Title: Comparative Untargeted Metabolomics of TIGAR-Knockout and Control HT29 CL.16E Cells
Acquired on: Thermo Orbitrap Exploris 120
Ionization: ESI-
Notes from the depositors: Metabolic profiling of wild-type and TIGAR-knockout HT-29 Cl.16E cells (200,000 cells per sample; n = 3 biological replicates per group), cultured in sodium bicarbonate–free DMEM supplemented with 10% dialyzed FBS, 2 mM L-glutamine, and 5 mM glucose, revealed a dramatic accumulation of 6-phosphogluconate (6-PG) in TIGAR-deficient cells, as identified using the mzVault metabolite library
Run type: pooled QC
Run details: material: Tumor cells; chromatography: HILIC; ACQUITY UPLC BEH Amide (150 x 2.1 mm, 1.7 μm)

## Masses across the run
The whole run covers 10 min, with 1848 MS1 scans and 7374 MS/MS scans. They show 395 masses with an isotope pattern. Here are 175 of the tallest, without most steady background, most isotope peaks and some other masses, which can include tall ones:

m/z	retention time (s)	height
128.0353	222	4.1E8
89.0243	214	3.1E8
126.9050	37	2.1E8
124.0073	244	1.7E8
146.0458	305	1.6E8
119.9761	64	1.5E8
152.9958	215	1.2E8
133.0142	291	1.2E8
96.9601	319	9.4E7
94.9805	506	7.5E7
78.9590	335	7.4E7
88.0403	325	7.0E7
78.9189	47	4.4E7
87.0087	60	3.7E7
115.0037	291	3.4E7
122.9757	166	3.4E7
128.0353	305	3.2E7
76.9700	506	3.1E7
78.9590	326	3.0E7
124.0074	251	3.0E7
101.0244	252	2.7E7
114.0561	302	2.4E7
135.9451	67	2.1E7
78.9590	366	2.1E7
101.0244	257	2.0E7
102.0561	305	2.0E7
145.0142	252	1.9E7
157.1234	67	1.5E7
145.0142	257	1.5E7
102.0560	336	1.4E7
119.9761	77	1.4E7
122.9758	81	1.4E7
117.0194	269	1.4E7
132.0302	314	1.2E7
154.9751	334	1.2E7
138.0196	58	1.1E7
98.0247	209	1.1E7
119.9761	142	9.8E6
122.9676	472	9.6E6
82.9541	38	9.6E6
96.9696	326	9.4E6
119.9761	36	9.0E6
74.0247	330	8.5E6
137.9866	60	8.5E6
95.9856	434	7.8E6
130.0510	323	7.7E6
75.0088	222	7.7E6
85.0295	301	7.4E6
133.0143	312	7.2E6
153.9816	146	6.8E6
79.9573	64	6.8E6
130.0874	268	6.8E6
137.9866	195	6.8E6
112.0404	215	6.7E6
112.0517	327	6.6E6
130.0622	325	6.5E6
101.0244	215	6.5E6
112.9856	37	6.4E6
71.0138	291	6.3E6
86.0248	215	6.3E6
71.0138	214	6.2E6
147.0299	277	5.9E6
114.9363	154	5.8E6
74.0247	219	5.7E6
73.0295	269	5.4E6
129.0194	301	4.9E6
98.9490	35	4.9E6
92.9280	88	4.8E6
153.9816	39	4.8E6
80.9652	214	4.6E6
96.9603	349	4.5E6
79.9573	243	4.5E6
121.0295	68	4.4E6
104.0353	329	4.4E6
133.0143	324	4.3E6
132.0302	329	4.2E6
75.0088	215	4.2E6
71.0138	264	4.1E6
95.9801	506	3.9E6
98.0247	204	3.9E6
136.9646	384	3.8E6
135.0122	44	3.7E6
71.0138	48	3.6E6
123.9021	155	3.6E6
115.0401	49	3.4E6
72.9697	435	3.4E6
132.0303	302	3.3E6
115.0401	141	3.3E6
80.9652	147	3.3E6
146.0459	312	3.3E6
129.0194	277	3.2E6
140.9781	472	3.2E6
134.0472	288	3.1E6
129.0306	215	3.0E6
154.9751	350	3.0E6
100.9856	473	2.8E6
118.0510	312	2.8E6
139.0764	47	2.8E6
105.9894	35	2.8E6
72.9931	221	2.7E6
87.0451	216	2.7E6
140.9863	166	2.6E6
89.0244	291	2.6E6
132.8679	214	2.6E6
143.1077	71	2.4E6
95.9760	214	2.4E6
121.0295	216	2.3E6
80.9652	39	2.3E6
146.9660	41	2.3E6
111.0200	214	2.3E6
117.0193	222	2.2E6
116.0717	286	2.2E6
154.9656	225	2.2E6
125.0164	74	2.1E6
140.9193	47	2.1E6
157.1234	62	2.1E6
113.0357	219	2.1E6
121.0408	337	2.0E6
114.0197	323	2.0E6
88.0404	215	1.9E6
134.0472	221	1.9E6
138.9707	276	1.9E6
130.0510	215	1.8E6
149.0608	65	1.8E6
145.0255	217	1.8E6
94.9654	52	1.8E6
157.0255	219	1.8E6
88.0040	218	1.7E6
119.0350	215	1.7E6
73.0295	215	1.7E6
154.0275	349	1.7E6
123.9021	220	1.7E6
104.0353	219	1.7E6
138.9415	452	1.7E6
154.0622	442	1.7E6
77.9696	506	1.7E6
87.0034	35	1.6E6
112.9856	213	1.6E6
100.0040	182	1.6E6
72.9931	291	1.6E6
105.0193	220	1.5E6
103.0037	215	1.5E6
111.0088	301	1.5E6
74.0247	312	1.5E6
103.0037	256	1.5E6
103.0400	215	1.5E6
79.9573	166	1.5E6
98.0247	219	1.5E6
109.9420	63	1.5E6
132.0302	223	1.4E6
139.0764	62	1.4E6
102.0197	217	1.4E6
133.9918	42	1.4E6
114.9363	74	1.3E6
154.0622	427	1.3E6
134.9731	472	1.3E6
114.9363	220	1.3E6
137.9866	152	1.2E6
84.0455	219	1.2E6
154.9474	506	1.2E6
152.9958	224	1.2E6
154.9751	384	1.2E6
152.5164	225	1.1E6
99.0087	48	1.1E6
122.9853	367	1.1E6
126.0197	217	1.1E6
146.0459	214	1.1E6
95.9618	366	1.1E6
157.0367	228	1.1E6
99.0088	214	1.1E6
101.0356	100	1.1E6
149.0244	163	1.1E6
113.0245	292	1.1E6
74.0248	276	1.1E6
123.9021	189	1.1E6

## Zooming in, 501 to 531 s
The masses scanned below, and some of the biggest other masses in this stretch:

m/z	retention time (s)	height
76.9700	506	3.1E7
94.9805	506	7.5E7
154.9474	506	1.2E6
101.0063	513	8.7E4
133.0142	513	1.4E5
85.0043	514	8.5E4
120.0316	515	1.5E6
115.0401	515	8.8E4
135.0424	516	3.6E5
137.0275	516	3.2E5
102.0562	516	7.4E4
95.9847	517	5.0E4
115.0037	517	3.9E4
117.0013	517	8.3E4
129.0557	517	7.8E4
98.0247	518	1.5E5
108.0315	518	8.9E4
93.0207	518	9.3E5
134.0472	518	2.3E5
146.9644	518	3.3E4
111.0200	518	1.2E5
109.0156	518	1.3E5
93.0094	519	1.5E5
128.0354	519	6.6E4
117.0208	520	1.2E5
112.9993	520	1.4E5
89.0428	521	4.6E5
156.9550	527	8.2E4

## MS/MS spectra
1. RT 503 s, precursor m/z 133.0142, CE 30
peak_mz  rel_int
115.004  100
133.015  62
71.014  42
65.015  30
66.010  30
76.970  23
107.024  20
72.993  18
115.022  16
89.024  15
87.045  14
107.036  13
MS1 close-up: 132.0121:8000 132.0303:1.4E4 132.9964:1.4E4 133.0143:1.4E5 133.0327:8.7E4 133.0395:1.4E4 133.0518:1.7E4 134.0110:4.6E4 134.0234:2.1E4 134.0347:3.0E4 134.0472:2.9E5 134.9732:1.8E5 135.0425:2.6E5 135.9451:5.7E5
Composition C4H5O5-; not identified further. (p = 1.00).
Peak assignments:
  133.015 = C4H5O5- precursor
  115.004 = C4H3O4-
  89.024 = C3H5O3-
  72.993 = C2HO3-
  71.014 = C3H3O2-

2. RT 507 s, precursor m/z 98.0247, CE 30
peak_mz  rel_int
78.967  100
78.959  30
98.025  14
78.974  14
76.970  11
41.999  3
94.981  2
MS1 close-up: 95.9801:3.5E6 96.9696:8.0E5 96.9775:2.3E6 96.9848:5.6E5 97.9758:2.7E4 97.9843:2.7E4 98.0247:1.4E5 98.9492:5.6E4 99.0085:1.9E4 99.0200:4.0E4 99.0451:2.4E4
Tentative composition C4H4NO2-.

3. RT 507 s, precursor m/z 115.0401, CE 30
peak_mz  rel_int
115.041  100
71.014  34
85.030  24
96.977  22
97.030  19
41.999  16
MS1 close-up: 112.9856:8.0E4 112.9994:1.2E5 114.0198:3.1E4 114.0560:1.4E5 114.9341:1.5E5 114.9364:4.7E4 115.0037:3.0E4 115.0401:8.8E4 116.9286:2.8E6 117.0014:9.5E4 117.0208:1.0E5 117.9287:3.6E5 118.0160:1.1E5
C5H7O3-; most likely C5H8O3 as [M-H]-. No structure assigned. (p = 0.89) The spectrum may be mixed.
Peak assignments:
  115.041 = C5H7O3- precursor
  97.030 = C5H5O2-
  85.030 = C4H5O2-
  71.014 = C3H3O2-

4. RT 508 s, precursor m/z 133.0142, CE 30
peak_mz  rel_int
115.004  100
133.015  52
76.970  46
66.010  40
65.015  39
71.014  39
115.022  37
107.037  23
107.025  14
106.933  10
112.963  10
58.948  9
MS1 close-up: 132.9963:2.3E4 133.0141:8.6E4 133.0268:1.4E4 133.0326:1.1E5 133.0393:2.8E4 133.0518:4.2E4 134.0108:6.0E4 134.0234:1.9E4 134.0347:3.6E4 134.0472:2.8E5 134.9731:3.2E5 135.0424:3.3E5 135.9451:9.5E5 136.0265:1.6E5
Composition C4H5O5-; not identified further. The spectrum may be mixed.

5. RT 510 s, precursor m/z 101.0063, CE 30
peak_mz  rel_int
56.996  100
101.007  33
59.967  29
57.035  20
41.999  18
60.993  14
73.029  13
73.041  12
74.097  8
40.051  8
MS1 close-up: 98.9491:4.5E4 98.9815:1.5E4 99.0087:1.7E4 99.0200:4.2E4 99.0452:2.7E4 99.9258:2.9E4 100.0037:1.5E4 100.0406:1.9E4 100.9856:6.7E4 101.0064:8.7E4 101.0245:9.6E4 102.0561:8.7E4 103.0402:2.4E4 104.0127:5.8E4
No confident match or formula. The spectrum may be mixed.

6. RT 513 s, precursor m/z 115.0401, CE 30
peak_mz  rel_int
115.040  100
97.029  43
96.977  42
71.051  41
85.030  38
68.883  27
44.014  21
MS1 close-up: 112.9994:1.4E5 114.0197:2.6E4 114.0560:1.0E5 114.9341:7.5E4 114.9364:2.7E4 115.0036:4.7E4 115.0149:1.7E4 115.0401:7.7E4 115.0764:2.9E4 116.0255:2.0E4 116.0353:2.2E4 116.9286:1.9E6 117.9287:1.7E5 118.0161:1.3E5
C5H7O3-; most likely C5H8O3 as [M-H]-. No structure assigned. (p = 0.99).
Peak assignments:
  115.040 = C5H7O3- precursor
  97.029 = C5H5O2-
  85.030 = C4H5O2-
  71.051 = C4H7O-
Chance of each structure for C5H8O3 [M-H]-:
  Levulinic acid, CC(=O)CCC(=O)O: 47%
  5-hydroxypentane-2,3-dione, CC(=O)C(=O)CCO: 13%
  other: 40%

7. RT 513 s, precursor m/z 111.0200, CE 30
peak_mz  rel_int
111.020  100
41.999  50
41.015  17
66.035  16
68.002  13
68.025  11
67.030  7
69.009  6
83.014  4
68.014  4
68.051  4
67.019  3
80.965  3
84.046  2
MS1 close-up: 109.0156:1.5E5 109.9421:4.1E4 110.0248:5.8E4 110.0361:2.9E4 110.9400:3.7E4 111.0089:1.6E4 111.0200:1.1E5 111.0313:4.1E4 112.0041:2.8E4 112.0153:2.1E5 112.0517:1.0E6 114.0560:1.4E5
C4H3N2O2-; most likely C4H4N2O2 as [M-H]-. No structure assigned. (p = 0.99).
Peak assignments:
  111.020 = C4H3N2O2- precursor
  69.009 = C2HN2O-
  68.014 = C3H2NO-
  68.002 = C2N2O-•
  67.030 = C3H3N2-
  41.999 = CNO-
Chance of each structure for C4H4N2O2 [M-H]-:
  Uracil, O=c1cc[nH]c(=O)[nH]1: 23%
  5-methylimidazole-2,4-dione, CC1=NC(=O)NC1=O: 8%
  other: 69%

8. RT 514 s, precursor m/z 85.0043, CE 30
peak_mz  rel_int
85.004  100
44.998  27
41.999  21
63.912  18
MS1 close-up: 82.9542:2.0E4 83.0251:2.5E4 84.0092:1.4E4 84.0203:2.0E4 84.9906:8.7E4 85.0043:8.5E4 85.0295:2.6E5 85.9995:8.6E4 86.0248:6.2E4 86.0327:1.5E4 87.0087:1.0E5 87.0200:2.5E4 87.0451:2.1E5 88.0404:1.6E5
Composition C2HN2O2-; not identified further. (p = 0.93).
Peak assignments:
  85.004 = C2HN2O2- precursor
  44.998 = CHO2-
  41.999 = CNO-

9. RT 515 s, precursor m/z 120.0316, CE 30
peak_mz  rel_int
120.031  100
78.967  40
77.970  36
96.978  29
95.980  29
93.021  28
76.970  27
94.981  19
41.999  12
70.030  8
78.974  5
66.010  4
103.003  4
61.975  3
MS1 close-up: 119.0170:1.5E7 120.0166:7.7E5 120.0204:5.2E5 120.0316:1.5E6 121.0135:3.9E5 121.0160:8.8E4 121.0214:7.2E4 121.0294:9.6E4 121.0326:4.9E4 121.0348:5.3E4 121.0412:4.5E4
C4H2N5-; most likely C4H3N5 as [M-H]-. No structure assigned.

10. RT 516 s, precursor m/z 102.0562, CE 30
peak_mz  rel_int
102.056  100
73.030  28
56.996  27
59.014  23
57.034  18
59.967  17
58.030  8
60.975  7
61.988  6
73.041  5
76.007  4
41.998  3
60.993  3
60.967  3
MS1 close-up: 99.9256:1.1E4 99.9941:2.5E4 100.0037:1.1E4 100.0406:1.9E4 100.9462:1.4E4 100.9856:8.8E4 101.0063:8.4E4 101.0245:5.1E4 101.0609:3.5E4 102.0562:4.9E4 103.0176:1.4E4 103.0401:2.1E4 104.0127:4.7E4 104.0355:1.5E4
Composition C4H8NO2-; not identified further. (p = 1.00).
Peak assignments:
  102.056 = C4H8NO2- precursor
  73.030 = C3H5O2-
  59.014 = C2H3O2-
  58.030 = C2H4NO-
  57.034 = C3H5O-
  41.998 = CNO-

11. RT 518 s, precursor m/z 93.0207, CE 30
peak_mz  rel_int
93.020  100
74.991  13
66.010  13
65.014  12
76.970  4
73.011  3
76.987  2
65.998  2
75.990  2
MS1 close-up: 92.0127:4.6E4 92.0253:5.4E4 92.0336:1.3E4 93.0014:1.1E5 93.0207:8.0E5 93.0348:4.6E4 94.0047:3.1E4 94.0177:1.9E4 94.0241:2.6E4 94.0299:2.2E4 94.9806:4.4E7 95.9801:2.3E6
C3HN4-; most likely C3H2N4 as [M-H]-. No structure assigned.

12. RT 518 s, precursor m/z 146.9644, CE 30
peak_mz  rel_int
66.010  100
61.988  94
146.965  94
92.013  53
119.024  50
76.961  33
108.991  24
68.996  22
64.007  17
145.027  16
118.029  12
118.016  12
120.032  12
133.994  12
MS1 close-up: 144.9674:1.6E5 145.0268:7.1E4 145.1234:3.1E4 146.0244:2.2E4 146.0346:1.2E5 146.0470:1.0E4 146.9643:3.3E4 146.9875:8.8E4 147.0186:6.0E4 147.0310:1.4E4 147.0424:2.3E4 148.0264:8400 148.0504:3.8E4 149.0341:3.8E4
Tentative composition C3HClF3O-. The selected precursor is its M+2 isotope peak. The spectrum may be mixed.

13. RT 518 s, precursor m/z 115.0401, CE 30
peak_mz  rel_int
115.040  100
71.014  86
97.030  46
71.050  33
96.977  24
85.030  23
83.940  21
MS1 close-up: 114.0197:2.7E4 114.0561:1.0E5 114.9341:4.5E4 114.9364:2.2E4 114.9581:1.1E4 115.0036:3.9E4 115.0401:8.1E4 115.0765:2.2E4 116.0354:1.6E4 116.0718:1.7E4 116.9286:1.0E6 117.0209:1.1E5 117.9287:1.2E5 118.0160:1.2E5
C5H7O3-; most likely C5H8O3 as [M-H]-. No structure assigned. (p = 0.93).
Peak assignments:
  115.040 = C5H7O3- precursor
  97.030 = C5H5O2-
  85.030 = C4H5O2-
  71.050 = C4H7O-
  71.014 = C3H3O2-

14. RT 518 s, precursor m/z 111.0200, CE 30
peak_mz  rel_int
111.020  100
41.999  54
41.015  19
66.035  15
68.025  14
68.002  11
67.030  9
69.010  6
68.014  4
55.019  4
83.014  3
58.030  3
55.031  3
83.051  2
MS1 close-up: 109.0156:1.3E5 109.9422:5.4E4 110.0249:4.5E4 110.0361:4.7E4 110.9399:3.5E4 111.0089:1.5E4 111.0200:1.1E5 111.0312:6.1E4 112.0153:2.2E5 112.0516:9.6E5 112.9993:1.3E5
C4H3N2O2-; most likely C4H4N2O2 as [M-H]-. No structure assigned. (p = 0.99).
Peak assignments:
  111.020 = C4H3N2O2- precursor
  69.010 = C2HN2O-
  68.014 = C3H2NO-
  68.002 = C2N2O-•
  67.030 = C3H3N2-
  55.031 = C2H3N2-
  55.019 = C3H3O-
  41.999 = CNO-
Chance of each structure for C4H4N2O2 [M-H]-:
  Uracil, O=c1cc[nH]c(=O)[nH]1: 23%
  5-methylimidazole-2,4-dione, CC1=NC(=O)NC1=O: 8%
  other: 69%

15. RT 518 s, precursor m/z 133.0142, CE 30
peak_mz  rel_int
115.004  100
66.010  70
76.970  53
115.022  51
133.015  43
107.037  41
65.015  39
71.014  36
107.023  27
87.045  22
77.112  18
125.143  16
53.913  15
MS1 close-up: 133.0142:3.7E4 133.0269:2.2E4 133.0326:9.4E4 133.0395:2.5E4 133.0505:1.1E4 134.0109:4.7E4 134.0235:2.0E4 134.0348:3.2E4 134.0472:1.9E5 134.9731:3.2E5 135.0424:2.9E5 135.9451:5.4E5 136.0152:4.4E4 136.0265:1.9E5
Composition C4H5O5-; not identified further. The spectrum may be mixed.

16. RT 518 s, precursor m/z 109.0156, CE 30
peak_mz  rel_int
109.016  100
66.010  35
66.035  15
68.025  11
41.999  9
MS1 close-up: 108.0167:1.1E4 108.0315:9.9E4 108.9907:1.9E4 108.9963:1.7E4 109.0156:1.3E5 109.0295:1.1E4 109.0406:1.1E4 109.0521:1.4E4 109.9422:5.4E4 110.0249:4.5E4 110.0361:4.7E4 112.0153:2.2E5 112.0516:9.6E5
Composition C3HN4O-; not identified further. (p = 0.99).
Peak assignments:
  109.016 = C3HN4O- precursor
  41.999 = CNO-

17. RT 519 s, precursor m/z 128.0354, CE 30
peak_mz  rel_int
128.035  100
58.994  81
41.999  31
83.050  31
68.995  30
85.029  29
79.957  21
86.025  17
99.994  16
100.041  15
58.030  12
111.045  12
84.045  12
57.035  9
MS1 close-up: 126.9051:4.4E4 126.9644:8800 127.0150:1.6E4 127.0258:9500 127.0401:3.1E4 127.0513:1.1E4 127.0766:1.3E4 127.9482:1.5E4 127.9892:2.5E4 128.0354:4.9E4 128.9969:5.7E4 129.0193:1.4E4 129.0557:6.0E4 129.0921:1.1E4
Composition C5H6NO3-; not identified further.

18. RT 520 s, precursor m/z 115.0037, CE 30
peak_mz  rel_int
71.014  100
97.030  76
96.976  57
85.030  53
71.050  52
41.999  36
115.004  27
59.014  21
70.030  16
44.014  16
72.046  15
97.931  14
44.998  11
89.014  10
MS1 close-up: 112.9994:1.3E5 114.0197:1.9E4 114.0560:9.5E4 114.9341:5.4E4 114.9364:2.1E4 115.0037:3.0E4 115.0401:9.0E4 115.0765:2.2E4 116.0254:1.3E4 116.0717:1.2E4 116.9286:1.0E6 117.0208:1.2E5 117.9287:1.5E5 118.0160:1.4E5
Composition C4H3O4-; not identified further. The spectrum may be mixed.

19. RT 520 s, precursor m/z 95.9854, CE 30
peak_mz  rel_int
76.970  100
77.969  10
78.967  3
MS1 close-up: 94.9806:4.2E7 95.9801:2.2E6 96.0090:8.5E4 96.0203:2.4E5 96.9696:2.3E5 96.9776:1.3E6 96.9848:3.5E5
Reads as inorganic or metal-containing ion. (p = 0.80) The spectrum may be mixed.

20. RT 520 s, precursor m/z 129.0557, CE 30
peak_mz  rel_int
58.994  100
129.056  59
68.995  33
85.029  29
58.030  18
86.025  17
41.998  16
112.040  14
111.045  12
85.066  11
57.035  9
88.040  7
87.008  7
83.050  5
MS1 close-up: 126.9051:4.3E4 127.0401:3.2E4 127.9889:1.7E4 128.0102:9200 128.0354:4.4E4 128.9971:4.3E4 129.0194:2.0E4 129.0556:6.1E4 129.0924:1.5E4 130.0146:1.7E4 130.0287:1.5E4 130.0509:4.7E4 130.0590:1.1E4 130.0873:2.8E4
Composition C6H9O3-; not identified further. The spectrum may be mixed.

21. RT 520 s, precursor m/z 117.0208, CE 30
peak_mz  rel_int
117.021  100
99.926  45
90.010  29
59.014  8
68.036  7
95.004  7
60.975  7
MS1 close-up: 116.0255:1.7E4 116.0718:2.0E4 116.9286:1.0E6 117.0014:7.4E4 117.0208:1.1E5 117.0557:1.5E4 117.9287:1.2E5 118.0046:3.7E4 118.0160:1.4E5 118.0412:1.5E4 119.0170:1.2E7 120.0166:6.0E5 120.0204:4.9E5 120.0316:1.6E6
Reads as inorganic or metal-containing ion. This scan alone may not settle the call. (p = 0.78) The spectrum may be mixed.

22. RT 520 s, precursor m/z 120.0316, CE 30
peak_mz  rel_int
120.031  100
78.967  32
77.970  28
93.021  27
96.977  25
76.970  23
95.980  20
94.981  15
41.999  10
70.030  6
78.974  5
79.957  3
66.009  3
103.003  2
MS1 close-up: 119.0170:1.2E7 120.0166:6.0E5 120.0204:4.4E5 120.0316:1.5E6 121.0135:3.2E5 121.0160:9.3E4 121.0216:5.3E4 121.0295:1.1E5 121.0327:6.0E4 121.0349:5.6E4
C4H2N5-; most likely C4H3N5 as [M-H]-. No structure assigned.

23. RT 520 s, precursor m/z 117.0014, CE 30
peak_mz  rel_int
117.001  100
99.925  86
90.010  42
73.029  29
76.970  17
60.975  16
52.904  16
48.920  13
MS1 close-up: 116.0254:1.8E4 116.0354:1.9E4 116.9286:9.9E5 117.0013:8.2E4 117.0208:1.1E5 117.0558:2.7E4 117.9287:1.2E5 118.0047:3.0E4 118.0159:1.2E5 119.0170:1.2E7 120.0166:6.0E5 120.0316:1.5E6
Reads as inorganic or metal-containing ion. (p = 0.65) The spectrum may be mixed.

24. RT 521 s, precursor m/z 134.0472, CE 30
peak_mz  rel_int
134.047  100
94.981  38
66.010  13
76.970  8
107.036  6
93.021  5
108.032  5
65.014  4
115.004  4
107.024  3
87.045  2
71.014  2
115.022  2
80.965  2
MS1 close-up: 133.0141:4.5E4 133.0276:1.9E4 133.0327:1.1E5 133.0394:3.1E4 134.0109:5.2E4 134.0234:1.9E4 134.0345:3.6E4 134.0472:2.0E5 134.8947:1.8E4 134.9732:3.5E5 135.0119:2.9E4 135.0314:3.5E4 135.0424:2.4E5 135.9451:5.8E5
Composition C5H4N5-; not identified further.

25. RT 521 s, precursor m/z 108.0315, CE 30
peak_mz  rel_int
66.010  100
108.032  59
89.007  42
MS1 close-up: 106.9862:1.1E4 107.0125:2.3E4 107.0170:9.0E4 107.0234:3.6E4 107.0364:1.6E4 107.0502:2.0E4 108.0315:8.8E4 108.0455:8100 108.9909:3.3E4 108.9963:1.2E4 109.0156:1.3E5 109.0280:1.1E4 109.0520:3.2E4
C3H2N5-; most likely C3H3N5 as [M-H]-. No structure assigned. (p = 0.86)

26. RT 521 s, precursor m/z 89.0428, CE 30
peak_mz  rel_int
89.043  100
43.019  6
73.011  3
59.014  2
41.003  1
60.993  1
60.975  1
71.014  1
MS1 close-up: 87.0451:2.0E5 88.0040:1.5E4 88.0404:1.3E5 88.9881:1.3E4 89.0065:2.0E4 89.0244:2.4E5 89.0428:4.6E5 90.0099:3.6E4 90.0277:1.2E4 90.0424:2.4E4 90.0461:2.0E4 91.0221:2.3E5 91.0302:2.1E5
Tentative composition C4H9S-.

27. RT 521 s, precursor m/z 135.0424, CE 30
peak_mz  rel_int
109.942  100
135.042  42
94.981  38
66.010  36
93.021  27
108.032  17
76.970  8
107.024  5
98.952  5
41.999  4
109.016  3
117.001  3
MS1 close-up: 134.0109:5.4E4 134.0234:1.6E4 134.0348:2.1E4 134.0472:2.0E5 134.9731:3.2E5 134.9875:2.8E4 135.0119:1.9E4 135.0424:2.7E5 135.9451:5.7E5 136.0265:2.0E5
Tentative composition C4H3N6-. The spectrum may be mixed.

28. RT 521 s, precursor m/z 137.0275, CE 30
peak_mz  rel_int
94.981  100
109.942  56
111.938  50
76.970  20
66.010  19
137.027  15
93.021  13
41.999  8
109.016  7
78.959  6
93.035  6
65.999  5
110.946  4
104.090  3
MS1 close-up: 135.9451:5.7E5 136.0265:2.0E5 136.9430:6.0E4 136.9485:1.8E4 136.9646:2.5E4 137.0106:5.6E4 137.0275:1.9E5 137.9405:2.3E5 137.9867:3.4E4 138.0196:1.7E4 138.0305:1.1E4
Reads as inorganic or metal-containing ion. (p = 0.80)

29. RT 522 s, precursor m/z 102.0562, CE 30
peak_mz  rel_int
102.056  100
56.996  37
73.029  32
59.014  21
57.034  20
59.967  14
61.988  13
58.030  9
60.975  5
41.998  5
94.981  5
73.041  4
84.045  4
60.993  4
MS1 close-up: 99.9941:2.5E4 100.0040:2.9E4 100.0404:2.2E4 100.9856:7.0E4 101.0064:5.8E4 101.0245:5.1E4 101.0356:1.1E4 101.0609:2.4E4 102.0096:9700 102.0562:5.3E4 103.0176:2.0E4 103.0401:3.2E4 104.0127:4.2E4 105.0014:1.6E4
Composition C4H8NO2-; not identified further. (p = 1.00).
Peak assignments:
  102.056 = C4H8NO2- precursor
  84.045 = C4H6NO-
  73.029 = C3H5O2-
  59.014 = C2H3O2-
  58.030 = C2H4NO-
  57.034 = C3H5O-
  41.998 = CNO-

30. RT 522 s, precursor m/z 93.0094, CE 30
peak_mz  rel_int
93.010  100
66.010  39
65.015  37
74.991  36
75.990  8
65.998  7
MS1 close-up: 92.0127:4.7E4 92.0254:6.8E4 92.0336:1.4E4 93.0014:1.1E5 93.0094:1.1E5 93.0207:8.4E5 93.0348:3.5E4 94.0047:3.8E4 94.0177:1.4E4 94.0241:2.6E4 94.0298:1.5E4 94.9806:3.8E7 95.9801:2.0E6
C4HN2O-; most likely C4H2N2O as [M-H]-. No structure assigned. The spectrum may be mixed.

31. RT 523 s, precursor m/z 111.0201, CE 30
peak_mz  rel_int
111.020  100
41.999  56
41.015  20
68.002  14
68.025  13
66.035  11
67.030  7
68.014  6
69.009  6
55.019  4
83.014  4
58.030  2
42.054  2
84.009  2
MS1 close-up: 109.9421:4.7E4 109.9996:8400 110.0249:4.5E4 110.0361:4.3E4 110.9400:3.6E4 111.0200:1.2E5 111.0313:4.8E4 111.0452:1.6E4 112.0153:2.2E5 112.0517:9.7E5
C4H3N2O2-; most likely C4H4N2O2 as [M-H]-. No structure assigned. (p = 0.99).
Peak assignments:
  111.020 = C4H3N2O2- precursor
  69.009 = C2HN2O-
  68.014 = C3H2NO-
  68.002 = C2N2O-•
  67.030 = C3H3N2-
  55.019 = C3H3O-
  41.999 = CNO-
Chance of each structure for C4H4N2O2 [M-H]-:
  Uracil, O=c1cc[nH]c(=O)[nH]1: 23%
  5-methylimidazole-2,4-dione, CC1=NC(=O)NC1=O: 8%
  other: 69%

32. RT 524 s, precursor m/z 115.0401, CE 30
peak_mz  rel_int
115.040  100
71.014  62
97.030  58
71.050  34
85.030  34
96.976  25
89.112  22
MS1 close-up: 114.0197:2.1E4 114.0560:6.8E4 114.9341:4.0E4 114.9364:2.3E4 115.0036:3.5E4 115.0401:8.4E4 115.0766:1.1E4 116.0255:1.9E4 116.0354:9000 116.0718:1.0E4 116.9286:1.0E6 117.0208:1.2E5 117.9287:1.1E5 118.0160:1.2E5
C5H7O3-; most likely C5H8O3 as [M-H]-. No structure assigned. (p = 0.92).
Peak assignments:
  115.040 = C5H7O3- precursor
  97.030 = C5H5O2-
  85.030 = C4H5O2-
  71.050 = C4H7O-
  71.014 = C3H3O2-

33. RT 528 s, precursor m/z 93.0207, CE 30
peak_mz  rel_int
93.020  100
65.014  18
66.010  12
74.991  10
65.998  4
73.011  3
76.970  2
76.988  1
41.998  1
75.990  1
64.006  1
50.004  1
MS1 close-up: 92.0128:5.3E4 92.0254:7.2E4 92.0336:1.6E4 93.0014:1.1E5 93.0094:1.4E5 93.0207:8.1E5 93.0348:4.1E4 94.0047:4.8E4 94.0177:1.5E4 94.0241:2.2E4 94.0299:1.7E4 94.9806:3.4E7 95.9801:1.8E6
C3HN4-; most likely C3H2N4 as [M-H]-. No structure assigned.

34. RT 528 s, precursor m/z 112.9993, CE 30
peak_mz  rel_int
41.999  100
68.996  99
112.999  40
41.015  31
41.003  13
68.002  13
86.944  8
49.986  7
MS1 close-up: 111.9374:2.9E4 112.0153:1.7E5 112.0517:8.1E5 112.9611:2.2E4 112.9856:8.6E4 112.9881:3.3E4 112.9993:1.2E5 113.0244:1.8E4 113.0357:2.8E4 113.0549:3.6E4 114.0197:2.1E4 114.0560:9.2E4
C3HN2O3-; most likely C3H2N2O3 as [M-H]-. No structure assigned. (p = 0.96).
Peak assignments:
  112.999 = C3HN2O3- precursor
  68.002 = C2N2O-•
  41.999 = CNO-
  41.003 = C2HO-

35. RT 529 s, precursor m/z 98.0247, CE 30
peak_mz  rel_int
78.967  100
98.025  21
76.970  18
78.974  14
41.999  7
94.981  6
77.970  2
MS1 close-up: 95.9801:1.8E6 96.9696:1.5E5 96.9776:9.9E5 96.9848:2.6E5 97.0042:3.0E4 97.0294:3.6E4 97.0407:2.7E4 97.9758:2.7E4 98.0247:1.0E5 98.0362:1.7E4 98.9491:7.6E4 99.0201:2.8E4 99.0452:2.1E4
Tentative composition C4H4NO2-.

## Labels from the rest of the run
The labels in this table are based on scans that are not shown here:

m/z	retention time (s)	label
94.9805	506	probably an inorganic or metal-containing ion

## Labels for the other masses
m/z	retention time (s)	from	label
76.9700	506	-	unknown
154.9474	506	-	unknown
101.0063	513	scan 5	unknown
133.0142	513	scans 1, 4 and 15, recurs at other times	C4H5O5- (perhaps background, or a peak's tail)
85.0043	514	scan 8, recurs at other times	C2HN2O2- (perhaps background, or a peak's tail)
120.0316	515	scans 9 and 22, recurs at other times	probably C4H3N5 [M-H]- (perhaps background, or a peak's tail)
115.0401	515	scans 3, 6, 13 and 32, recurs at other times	probably C5H8O3 [M-H]- (the spectrum may be mixed) (perhaps background, or a peak's tail)
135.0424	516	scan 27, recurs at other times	tentatively C4H3N6- (the spectrum may be mixed) (perhaps background, or a peak's tail)
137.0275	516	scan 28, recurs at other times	probably an inorganic or metal-containing ion (perhaps background, or a peak's tail)
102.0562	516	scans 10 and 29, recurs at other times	C4H8NO2- (perhaps background, or a peak's tail)
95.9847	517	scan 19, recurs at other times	probably an inorganic or metal-containing ion (perhaps background, or a peak's tail)
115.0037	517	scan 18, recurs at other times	probably C4H3O4- (the spectrum may be mixed) (perhaps background, or a peak's tail)
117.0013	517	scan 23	probably an inorganic or metal-containing ion
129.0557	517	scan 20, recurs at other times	probably C6H9O3- (the spectrum may be mixed) (perhaps background, or a peak's tail)
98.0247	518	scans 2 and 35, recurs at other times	tentatively C4H4NO2- (perhaps background, or a peak's tail)
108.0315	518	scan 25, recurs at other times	probably C3H3N5 [M-H]- (perhaps background, or a peak's tail)
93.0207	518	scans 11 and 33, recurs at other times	probably C3H2N4 [M-H]- (perhaps background, or a peak's tail)
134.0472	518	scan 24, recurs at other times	probably C5H4N5- (perhaps background, or a peak's tail)
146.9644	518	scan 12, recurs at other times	perhaps an isotope peak of C3HClF3O- (perhaps background, or a peak's tail)
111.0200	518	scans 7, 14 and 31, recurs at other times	probably C4H4N2O2 [M-H]- (perhaps background, or a peak's tail)
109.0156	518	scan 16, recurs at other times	C3HN4O- (perhaps background, or a peak's tail)
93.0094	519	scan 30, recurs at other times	probably C4H2N2O [M-H]- (the spectrum may be mixed) (perhaps background, or a peak's tail)
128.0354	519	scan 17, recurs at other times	probably C5H6NO3- (perhaps background, or a peak's tail)
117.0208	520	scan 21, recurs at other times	probably an inorganic or metal-containing ion (perhaps background, or a peak's tail)
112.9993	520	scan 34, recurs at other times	probably C3H2N2O3 [M-H]- (perhaps background, or a peak's tail)
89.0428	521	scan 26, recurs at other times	tentatively C4H9S- (perhaps background, or a peak's tail)
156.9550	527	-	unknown